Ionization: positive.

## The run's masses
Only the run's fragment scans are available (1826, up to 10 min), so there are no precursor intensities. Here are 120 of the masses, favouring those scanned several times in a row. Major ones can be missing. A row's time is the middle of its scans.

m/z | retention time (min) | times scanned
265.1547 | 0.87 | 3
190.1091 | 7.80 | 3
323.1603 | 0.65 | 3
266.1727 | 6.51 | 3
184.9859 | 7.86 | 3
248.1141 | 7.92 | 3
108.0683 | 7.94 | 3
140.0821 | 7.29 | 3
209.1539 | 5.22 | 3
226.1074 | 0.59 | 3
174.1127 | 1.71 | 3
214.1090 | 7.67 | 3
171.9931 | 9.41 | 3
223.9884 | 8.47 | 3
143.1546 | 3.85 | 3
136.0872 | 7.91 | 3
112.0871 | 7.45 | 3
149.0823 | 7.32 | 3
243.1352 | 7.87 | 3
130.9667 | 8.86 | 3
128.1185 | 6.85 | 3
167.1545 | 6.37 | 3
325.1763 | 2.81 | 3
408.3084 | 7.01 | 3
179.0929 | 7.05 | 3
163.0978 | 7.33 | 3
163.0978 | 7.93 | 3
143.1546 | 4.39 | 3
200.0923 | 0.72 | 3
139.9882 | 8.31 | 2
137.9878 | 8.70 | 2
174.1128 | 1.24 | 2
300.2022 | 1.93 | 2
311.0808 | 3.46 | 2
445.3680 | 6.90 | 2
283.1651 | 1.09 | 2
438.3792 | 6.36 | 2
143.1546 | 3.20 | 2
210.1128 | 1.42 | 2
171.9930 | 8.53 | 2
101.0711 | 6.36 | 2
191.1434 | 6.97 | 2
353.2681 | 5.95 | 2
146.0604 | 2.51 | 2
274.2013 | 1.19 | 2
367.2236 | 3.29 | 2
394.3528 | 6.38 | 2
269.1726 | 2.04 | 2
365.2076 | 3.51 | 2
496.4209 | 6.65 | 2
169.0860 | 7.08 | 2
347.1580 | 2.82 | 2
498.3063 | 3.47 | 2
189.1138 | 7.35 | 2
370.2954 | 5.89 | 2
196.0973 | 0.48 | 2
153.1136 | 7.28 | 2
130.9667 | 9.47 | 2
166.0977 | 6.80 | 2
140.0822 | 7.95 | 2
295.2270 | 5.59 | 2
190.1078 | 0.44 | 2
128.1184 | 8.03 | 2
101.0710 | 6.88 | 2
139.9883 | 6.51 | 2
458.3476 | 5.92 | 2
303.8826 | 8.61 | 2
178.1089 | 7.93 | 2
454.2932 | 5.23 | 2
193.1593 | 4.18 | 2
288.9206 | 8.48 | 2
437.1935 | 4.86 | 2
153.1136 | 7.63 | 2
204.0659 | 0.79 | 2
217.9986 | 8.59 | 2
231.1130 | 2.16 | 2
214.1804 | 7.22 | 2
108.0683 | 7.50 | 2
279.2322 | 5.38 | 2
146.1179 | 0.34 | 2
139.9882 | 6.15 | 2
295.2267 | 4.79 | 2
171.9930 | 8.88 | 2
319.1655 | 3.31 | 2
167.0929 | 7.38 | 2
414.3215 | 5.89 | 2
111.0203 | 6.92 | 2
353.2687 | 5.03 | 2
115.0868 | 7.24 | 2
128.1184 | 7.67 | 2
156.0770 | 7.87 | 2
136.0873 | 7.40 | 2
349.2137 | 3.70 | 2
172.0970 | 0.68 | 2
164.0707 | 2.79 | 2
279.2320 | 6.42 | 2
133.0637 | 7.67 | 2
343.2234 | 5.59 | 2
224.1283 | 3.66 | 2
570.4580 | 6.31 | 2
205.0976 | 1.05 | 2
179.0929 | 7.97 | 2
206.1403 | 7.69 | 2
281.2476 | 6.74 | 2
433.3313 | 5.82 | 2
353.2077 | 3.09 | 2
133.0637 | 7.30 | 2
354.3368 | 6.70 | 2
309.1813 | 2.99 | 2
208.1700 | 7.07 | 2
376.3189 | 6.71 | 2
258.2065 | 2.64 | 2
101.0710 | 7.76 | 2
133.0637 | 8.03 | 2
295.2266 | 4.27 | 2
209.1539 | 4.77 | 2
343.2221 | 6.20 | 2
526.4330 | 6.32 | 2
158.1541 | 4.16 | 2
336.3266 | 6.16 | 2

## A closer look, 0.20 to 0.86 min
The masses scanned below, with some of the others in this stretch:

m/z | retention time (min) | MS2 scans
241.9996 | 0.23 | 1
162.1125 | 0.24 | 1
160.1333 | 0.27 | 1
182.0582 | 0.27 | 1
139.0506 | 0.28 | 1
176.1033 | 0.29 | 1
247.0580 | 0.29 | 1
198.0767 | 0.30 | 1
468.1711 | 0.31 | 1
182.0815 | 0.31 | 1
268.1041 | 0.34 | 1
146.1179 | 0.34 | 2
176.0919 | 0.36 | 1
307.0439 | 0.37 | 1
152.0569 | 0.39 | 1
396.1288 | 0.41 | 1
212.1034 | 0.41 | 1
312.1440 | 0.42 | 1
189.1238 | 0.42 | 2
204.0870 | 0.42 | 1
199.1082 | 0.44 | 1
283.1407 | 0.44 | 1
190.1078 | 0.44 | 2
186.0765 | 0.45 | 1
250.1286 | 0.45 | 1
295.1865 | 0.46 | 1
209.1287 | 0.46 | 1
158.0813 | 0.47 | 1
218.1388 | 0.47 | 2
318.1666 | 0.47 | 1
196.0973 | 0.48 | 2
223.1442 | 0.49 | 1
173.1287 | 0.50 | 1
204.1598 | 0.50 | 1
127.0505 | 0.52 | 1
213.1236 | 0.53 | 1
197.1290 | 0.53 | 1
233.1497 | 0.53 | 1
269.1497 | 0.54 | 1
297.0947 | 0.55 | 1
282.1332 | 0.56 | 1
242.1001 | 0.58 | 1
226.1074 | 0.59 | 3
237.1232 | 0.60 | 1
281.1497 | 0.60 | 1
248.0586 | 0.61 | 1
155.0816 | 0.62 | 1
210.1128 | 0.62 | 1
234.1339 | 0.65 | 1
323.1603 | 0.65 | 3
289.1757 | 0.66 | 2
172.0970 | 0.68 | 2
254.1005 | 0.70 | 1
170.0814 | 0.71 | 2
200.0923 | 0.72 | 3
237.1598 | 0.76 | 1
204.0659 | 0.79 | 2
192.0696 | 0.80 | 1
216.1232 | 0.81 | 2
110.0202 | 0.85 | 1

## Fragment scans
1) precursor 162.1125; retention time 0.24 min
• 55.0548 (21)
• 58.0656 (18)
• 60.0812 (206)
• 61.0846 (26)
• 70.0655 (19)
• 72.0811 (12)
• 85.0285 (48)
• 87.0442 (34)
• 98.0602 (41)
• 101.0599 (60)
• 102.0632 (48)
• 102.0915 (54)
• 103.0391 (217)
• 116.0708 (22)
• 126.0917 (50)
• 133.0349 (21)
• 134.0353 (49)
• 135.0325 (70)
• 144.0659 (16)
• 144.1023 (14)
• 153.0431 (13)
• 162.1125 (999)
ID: The ion is C7H16NO3+. (p = 1.00) Likely class: Organonitrogen compounds.

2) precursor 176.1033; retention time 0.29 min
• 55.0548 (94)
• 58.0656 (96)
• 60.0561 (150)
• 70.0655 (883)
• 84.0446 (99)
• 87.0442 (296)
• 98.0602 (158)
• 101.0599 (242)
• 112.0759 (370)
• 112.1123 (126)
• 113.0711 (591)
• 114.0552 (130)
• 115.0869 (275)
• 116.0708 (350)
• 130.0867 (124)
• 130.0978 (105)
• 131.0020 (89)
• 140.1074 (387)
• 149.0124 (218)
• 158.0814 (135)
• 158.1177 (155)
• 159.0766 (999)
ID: Precursor loses NH3 to 159.0766, CH2O2 to 130.0978. [M+H]+ of C6H13N3O3, probably Citrulline, NC(=O)NCCCC(N)C(=O)O. (p = 0.88). Likely class: Carboxylic acids and derivatives.
Possible structures for C6H13N3O3 [M+H]+ (probability):
- 0.88 Citrulline, NC(=O)NCCCC(N)C(=O)O
- 0.12 other

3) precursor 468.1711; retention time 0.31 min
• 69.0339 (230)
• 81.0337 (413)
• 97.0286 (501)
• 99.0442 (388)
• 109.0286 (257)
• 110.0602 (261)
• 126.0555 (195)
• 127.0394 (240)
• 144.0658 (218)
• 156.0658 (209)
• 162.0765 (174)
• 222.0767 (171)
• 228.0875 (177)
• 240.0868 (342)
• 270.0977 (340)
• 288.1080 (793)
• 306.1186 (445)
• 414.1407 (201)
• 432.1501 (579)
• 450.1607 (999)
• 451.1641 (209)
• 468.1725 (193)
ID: Assigned ions: 450.1607 C18H28NO12+, 432.1501 C18H26NO11+, 288.1080 C12H18NO7+. The ion is C18H30NO13+. (p = 0.96)

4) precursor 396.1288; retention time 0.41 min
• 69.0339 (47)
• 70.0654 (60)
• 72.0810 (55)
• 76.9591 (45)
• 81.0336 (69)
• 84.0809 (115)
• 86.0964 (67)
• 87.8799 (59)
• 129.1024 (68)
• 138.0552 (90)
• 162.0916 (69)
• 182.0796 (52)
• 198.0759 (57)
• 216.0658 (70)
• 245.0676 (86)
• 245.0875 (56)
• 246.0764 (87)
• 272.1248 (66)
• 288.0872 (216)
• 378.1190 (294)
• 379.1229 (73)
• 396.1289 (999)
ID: Precursor loses H2O to 378.1190, C6H12O6 to 216.0658. By mass alone: 138.0552 C7H8NO2+, 129.1024 C6H13N2O+, 86.0964 C5H12N+, 84.0809 C5H10N+, 81.0336 C5H5O+. Often a marker: 86.0964 (leucine or isoleucine immonium), 84.0809 (lysine or pipecolate immonium); isomers are possible. Formula: undetermined. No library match.

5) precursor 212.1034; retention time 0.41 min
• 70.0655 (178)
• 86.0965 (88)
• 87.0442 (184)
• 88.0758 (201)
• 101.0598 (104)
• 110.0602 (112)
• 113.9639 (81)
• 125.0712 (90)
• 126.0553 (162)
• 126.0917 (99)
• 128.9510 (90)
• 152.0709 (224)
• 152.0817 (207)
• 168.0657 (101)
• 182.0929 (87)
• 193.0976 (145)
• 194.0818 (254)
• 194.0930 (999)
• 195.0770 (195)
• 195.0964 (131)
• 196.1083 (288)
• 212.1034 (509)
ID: Fragment formulas: 194.0930 C9H12N3O2+, 152.0709 C8H10NO2+. Likely formula C9H13N3O3 ([M+H]+, ion C9H14N3O3+). (p = 0.81)

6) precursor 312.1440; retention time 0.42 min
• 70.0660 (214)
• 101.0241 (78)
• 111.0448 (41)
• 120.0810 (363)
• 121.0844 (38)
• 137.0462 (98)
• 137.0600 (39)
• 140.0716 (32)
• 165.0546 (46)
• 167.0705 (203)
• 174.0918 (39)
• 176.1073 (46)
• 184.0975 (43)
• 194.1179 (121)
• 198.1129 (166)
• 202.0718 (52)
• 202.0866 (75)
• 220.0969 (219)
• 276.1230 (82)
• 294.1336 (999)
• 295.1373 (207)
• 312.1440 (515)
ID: Assigned ions: 294.1336 C15H20NO5+, 120.0810 C8H10N+. Likely formula C15H21NO6 ([M+H]+, ion C15H22NO6+). (p = 0.84)

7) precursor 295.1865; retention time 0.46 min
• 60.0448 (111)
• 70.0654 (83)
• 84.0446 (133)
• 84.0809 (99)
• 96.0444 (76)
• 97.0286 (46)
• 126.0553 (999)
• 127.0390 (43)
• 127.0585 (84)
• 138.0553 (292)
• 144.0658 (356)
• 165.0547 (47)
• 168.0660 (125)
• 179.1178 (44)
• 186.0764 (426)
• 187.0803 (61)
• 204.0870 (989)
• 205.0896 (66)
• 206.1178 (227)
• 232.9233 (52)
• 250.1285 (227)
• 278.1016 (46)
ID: Peaks explained: 250.1285 C10H20NO6+, 206.1178 C12H16NO2+, 144.0658 C6H10NO3+, 138.0553 C7H8NO2+, 126.0553 C6H8NO2+, 84.0446 C4H6NO+. Likely formula C12H23NO6 ([M+NH4]+, ion C12H27N2O6+). (p = 0.90). Likely class: Organooxygen compounds.
Possible structures for C12H23NO6 [M+NH4]+ (probability):
- 0.09 CCC(C)OC1OC(CO)C(O)C(O)C1NC(C)=O
- 0.09 CCCCOC1OC(CO)C(O)C(O)C1NC(C)=O
- 0.09 tert-Butyl 2-acetamido-2-deoxy-b-glucopyranoside, CC(=O)NC1C(OC(C)(C)C)OC(CO)C(O)C1O
- 0.73 other

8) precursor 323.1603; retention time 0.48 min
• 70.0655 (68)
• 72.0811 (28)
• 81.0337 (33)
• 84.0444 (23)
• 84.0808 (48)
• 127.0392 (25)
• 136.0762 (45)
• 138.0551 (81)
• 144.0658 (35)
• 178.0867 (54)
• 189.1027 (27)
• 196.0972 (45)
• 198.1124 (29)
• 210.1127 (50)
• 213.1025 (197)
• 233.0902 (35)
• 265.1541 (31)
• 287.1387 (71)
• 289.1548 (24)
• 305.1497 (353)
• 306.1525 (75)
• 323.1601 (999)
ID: Fragments: 305.1497 C16H21N2O4+, 287.1387 C16H19N2O3+, 213.1025 C13H13N2O+, 178.0867 C10H12NO2+, 138.0551 C7H8NO2+, 70.0655 C4H8N+. The ion is C16H23N2O5+. (p = 0.97)

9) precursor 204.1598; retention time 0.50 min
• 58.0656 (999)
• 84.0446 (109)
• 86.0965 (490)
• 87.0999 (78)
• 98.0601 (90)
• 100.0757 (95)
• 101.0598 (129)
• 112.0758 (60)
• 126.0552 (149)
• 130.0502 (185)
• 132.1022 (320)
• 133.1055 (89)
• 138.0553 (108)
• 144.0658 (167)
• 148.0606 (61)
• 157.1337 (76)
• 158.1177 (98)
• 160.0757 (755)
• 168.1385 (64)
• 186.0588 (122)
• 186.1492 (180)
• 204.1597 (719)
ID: Fragment formulas: 186.1492 C10H20NO2+, 132.1022 C6H14NO2+, 101.0598 C5H9O2+, 86.0965 C5H12N+, 84.0446 C4H6NO+, 58.0656 C3H8N+. The ion is C10H22NO3+. (p = 0.90)

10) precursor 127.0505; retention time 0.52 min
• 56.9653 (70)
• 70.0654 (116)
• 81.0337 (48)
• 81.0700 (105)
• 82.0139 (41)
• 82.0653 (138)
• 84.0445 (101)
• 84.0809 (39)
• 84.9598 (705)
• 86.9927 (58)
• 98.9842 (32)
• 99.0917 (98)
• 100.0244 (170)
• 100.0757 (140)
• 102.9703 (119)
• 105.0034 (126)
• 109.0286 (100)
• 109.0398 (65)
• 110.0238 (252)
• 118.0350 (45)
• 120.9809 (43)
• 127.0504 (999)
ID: Precursor loses NH3 to 110.0238, HNCO to 84.0445. Fragments: 110.0238 C5H4NO2+, 84.0445 C4H6NO+. [M+H]+ of C5H6N2O2, probably Thymine, Cc1cnc(O)nc1O.

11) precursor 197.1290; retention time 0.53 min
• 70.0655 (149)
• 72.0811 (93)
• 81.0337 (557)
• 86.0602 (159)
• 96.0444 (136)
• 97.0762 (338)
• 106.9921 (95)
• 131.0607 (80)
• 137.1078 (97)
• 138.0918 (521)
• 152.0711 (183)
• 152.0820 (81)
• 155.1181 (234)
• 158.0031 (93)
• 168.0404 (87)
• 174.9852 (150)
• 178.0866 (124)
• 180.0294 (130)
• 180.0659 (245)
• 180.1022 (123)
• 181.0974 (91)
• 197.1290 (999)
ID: Precursor loses NH3 to 180.1022, C2H2O to 155.1181, C2H7N to 152.0711, C2H4O2 to 137.1078. Likely formula C10H16N2O2 ([M+H]+, ion C10H17N2O2+). A better scan would help confirm this. (p = 0.77)

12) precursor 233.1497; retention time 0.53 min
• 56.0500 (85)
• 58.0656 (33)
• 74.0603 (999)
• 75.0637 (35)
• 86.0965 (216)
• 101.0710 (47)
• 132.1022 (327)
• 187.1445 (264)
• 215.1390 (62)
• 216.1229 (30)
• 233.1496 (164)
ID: Precursor loses CH2O2 to 187.1445. Assigned ions: 187.1445 C9H19N2O2+, 132.1022 C6H14NO2+, 74.0603 C3H8NO+. Likely formula C10H20N2O4 ([M+H]+, ion C10H21N2O4+). (p = 0.98)

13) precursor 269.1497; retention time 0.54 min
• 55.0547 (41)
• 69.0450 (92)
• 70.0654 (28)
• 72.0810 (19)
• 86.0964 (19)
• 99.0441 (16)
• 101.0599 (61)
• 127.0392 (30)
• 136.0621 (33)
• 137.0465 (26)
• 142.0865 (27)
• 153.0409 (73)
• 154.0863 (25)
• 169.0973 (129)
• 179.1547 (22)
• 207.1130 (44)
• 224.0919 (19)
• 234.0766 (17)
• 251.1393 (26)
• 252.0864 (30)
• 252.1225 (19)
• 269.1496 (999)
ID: Precursor loses NH3 to 252.1225, H2O to 251.1393, C2H7N to 224.0919. Peaks explained: 207.1130 C11H15N2O2+, 169.0973 C8H13N2O2+, 127.0392 C6H7O3+, 101.0599 C5H9O2+, 69.0450 C3H5N2+, 55.0547 C4H7+. Likely formula C13H20N2O4 ([M+H]+, ion C13H21N2O4+). (p = 0.70)

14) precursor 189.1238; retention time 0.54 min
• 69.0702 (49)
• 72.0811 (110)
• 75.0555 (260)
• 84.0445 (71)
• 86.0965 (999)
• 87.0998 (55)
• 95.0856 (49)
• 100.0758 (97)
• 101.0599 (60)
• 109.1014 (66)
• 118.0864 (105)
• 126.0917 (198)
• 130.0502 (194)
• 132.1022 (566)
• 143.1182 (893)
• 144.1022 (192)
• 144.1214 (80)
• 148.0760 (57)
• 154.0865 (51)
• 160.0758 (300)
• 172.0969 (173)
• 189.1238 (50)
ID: Precursor loses NH3 to 172.0969, CH3NO to 144.1022, CH2O2 to 143.1182, C3H9N to 130.0502. Likely formula C8H16N2O3 ([M+H]+, ion C8H17N2O3+). A better scan would help confirm this. (p = 0.87).
Possible structures for C8H16N2O3 [M+H]+ (probability):
- 0.39 Gly-Ile, CCC(C)C(NC(=O)CN)C(=O)O
- 0.04 Gly-Leu, CC(C)CC(NC(=O)CN)C(=O)O
- 0.57 other

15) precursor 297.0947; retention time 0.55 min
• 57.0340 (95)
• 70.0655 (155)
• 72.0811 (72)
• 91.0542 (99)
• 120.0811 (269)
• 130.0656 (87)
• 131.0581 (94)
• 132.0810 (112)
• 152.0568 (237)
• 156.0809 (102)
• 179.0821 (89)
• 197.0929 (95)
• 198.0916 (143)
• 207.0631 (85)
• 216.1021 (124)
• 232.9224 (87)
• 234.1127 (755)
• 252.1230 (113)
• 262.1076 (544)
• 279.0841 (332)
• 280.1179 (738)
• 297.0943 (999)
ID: Precursor loses H2O to 279.0841. By mass alone: 132.0810 C9H10N+, 120.0811 C8H10N+, 91.0542 C7H7+, 70.0655 C4H8N+, 57.0340 C3H5O+. Often a marker: 120.0811 (phenylalanine immonium), 70.0655 (proline immonium); isomers are possible. Formula: undetermined. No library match.

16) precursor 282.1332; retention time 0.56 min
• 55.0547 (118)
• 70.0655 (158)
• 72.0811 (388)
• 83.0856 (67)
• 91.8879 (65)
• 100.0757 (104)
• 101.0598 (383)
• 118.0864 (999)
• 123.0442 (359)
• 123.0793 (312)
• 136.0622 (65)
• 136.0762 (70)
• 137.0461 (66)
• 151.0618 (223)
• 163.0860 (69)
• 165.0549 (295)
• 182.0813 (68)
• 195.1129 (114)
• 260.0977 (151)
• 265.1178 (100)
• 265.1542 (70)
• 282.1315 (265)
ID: Ion formula probably C14H20NO5+. A better scan would help confirm this. (p = 0.86).
Possible structures for C14H19NO5 [M+H]+ (probability):
- 0.47 Sanfetrinem, COC1CCCC2C1=C(C(=O)O)N1C(=O)C(C(C)O)C21
- 0.09 COC1CCC2C(=C(C(=O)O)N3C(=O)C(C(C)O)C23)C1
- 0.03 COC12CCCCC1=C(C(=O)O)N1C(=O)C(C(C)O)C12
- 0.41 other

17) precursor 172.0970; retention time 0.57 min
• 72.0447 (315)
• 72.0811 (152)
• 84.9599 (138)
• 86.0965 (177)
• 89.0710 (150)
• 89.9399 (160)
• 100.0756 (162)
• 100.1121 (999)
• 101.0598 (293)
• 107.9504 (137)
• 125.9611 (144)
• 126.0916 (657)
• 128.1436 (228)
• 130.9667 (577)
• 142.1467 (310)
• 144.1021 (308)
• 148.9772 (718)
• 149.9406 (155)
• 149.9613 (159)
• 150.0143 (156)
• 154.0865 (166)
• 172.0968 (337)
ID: Precursor loses H2O to 154.0865, CO to 144.1021, CH2O2 to 126.0916, C3H2O3 to 86.0965. The ion is C8H14NO3+.

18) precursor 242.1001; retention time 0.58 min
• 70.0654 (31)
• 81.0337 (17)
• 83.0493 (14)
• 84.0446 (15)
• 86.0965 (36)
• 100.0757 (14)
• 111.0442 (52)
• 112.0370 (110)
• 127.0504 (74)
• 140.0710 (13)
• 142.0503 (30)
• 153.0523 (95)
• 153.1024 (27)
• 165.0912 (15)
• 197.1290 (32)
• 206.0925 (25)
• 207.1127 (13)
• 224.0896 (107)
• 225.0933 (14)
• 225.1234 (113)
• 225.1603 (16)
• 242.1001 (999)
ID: Precursor loses H2O to 224.0896. Assigned ions: 224.0896 C9H15NNaO4+, 153.0523 C6H10NaO3+, 112.0370 C3H7NNaO2+. The ion is C9H17NNaO5+. (p = 0.98)

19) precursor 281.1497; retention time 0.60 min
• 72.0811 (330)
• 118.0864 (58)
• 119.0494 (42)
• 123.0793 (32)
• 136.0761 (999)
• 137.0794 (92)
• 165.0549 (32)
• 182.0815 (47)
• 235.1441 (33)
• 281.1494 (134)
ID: Fragments: 136.0761 C8H10NO+, 118.0864 C5H12NO2+, 72.0811 C4H10N+. [M+H]+ of C14H20N2O4; a weak lead is Val-Tyr, CC(C)C(N)C(=O)NC(Cc1ccc(O)cc1)C(=O)O or something close to it. (p = 0.69). Likely class: Carboxylic acids and derivatives.
Possible structures for C14H20N2O4 [M+H]+ (probability):
- 0.22 Val-Tyr, CC(C)C(N)C(=O)NC(Cc1ccc(O)cc1)C(=O)O
- 0.05 Tyrosyl-Valine, CC(C)C(NC(=O)C(N)Cc1ccc(O)cc1)C(=O)O
- 0.73 other

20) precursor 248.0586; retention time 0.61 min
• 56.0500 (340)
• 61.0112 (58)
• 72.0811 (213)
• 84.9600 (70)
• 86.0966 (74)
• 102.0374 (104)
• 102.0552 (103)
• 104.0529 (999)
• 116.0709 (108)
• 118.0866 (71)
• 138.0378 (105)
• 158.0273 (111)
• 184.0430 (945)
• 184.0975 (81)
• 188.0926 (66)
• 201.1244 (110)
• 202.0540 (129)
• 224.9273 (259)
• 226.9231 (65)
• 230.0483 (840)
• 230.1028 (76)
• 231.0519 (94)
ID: Precursor loses H2O to 230.0483, CH2O2 to 202.0540, CH2O2 + H2O to 184.0430. Fragment formulas: 230.0483 C9H12NO4S+, 184.0430 C8H10NO2S+, 104.0529 C4H10NS+. Likely formula C9H13NO5S ([M+H]+, ion C9H14NO5S+). (p = 0.89). Likely class: Carboxylic acids and derivatives.
Possible structures for C9H13NO5S [M+H]+ (probability):
- 0.33 CSCCC(NC(=O)C=CC(=O)O)C(=O)O
- 0.04 C=C(C(=O)O)C(=O)NC(CCSC)C(=O)O (in silico)
- 0.63 other

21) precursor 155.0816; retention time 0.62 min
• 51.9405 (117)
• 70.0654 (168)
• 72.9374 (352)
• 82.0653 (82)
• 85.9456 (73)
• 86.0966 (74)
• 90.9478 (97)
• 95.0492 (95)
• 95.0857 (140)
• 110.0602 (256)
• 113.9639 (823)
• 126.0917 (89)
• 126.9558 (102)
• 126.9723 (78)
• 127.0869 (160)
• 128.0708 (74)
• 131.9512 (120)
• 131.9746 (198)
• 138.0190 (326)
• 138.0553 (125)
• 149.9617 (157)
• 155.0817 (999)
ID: Precursor loses NH3 to 138.0553, CO to 127.0869, CH3NO to 110.0602. Assigned product ions: 138.0553 C7H8NO2+, 127.0869 C6H11N2O+, 110.0602 C6H8NO+, 95.0492 C6H7O+, 82.0653 C5H8N+, 70.0654 C4H8N+. Ion formula probably C7H11N2O2+. Much of the strong signal is not assigned to this ion.

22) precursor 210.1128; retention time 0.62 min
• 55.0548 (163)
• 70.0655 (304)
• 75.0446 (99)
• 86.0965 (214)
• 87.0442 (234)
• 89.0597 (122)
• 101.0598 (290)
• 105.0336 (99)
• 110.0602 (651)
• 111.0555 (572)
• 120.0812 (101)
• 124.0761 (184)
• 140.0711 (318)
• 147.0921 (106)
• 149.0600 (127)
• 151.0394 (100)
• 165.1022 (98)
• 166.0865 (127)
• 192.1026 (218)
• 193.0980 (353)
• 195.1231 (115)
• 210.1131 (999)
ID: Precursor loses H2O to 192.1026, C3H9N to 151.0394. Peaks explained: 140.0711 C7H10NO2+, 110.0602 C6H8NO+, 101.0598 C5H9O2+, 70.0655 C4H8N+. Likely formula C11H15NO3 ([M+H]+, ion C11H16NO3+). (p = 0.77)

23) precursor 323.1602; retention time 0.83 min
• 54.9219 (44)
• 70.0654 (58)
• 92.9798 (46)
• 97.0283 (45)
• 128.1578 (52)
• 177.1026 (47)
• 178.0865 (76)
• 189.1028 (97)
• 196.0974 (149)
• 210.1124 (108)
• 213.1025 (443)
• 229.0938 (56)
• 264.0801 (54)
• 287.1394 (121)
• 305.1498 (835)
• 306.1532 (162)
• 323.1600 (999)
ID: Fragment formulas: 305.1498 C16H21N2O4+, 287.1394 C16H19N2O3+, 213.1025 C13H13N2O+, 196.0974 C10H14NO3+. Ion formula probably C16H23N2O5+. (p = 0.82)

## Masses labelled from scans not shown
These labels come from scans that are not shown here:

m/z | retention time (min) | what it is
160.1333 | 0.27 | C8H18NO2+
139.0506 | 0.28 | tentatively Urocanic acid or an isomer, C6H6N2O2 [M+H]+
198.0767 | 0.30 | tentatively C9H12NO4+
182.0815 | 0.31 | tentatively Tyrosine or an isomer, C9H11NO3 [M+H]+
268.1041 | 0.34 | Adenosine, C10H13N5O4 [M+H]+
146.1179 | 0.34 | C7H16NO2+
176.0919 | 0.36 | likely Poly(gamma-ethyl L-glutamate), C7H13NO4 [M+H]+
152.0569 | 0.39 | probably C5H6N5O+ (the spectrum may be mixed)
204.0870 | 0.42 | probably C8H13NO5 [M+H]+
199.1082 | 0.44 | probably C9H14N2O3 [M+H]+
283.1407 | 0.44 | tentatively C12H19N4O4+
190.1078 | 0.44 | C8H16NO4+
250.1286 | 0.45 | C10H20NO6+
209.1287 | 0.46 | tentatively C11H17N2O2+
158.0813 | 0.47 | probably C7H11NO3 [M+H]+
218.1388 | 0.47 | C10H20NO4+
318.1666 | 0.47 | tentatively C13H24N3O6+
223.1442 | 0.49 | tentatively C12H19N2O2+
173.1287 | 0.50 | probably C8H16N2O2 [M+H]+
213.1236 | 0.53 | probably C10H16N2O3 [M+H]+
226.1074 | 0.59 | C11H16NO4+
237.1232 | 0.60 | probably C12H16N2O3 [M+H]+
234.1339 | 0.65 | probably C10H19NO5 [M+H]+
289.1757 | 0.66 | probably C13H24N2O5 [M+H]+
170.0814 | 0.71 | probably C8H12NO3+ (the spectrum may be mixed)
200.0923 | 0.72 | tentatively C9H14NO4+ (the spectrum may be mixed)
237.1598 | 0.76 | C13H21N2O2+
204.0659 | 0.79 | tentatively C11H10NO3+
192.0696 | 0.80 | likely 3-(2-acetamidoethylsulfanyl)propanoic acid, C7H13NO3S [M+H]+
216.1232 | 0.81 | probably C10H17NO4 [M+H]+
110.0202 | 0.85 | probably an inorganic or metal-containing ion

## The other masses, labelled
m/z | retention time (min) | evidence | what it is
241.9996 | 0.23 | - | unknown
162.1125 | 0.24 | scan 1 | C7H16NO3+
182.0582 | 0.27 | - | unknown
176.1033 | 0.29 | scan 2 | likely Citrulline, C6H13N3O3 [M+H]+
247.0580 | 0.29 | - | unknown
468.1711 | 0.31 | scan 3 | C18H30NO13+
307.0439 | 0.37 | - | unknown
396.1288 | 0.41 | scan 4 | unknown
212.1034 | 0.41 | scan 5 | probably C9H13N3O3 [M+H]+
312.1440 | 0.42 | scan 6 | probably C15H21NO6 [M+H]+
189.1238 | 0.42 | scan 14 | probably C8H16N2O3 [M+H]+
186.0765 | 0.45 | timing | probably [M+H-H2O]+ of the molecule that gives 204.0870 (C8H13NO5)
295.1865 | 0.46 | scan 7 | probably C12H23NO6 [M+NH4]+
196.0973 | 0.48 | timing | probably [M+H-NH3]+ of the molecule that gives 213.1236 (C10H16N2O3)
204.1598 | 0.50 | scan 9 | C10H22NO3+
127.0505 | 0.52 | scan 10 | likely Thymine, C5H6N2O2 [M+H]+
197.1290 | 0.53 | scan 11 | probably C10H16N2O2 [M+H]+
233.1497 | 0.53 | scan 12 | probably C10H20N2O4 [M+H]+
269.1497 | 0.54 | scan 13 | probably C13H20N2O4 [M+H]+
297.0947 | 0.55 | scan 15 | unknown
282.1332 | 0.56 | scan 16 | tentatively C14H20NO5+
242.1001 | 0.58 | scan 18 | C9H17NNaO5+
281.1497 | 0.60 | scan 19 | tentatively Val-Tyr or an isomer, C14H20N2O4 [M+H]+
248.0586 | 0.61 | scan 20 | probably C9H13NO5S [M+H]+
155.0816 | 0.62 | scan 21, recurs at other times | tentatively C7H11N2O2+ (the spectrum may be mixed) (perhaps background, or a peak's tail)
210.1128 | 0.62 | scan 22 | probably C11H15NO3 [M+H]+
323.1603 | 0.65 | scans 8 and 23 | C16H23N2O5+
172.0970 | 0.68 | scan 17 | probably C8H14NO3+
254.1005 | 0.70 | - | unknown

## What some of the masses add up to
- At 0.42 min, 2 masses probably come from one molecule, C8H13NO5: 204.0870 [M+H]+ and 186.0765 [M+H-H2O]+.
- At 0.53 min, 2 masses probably come from one molecule, C10H16N2O3: 213.1236 [M+H]+ and 196.0973 [M+H-NH3]+.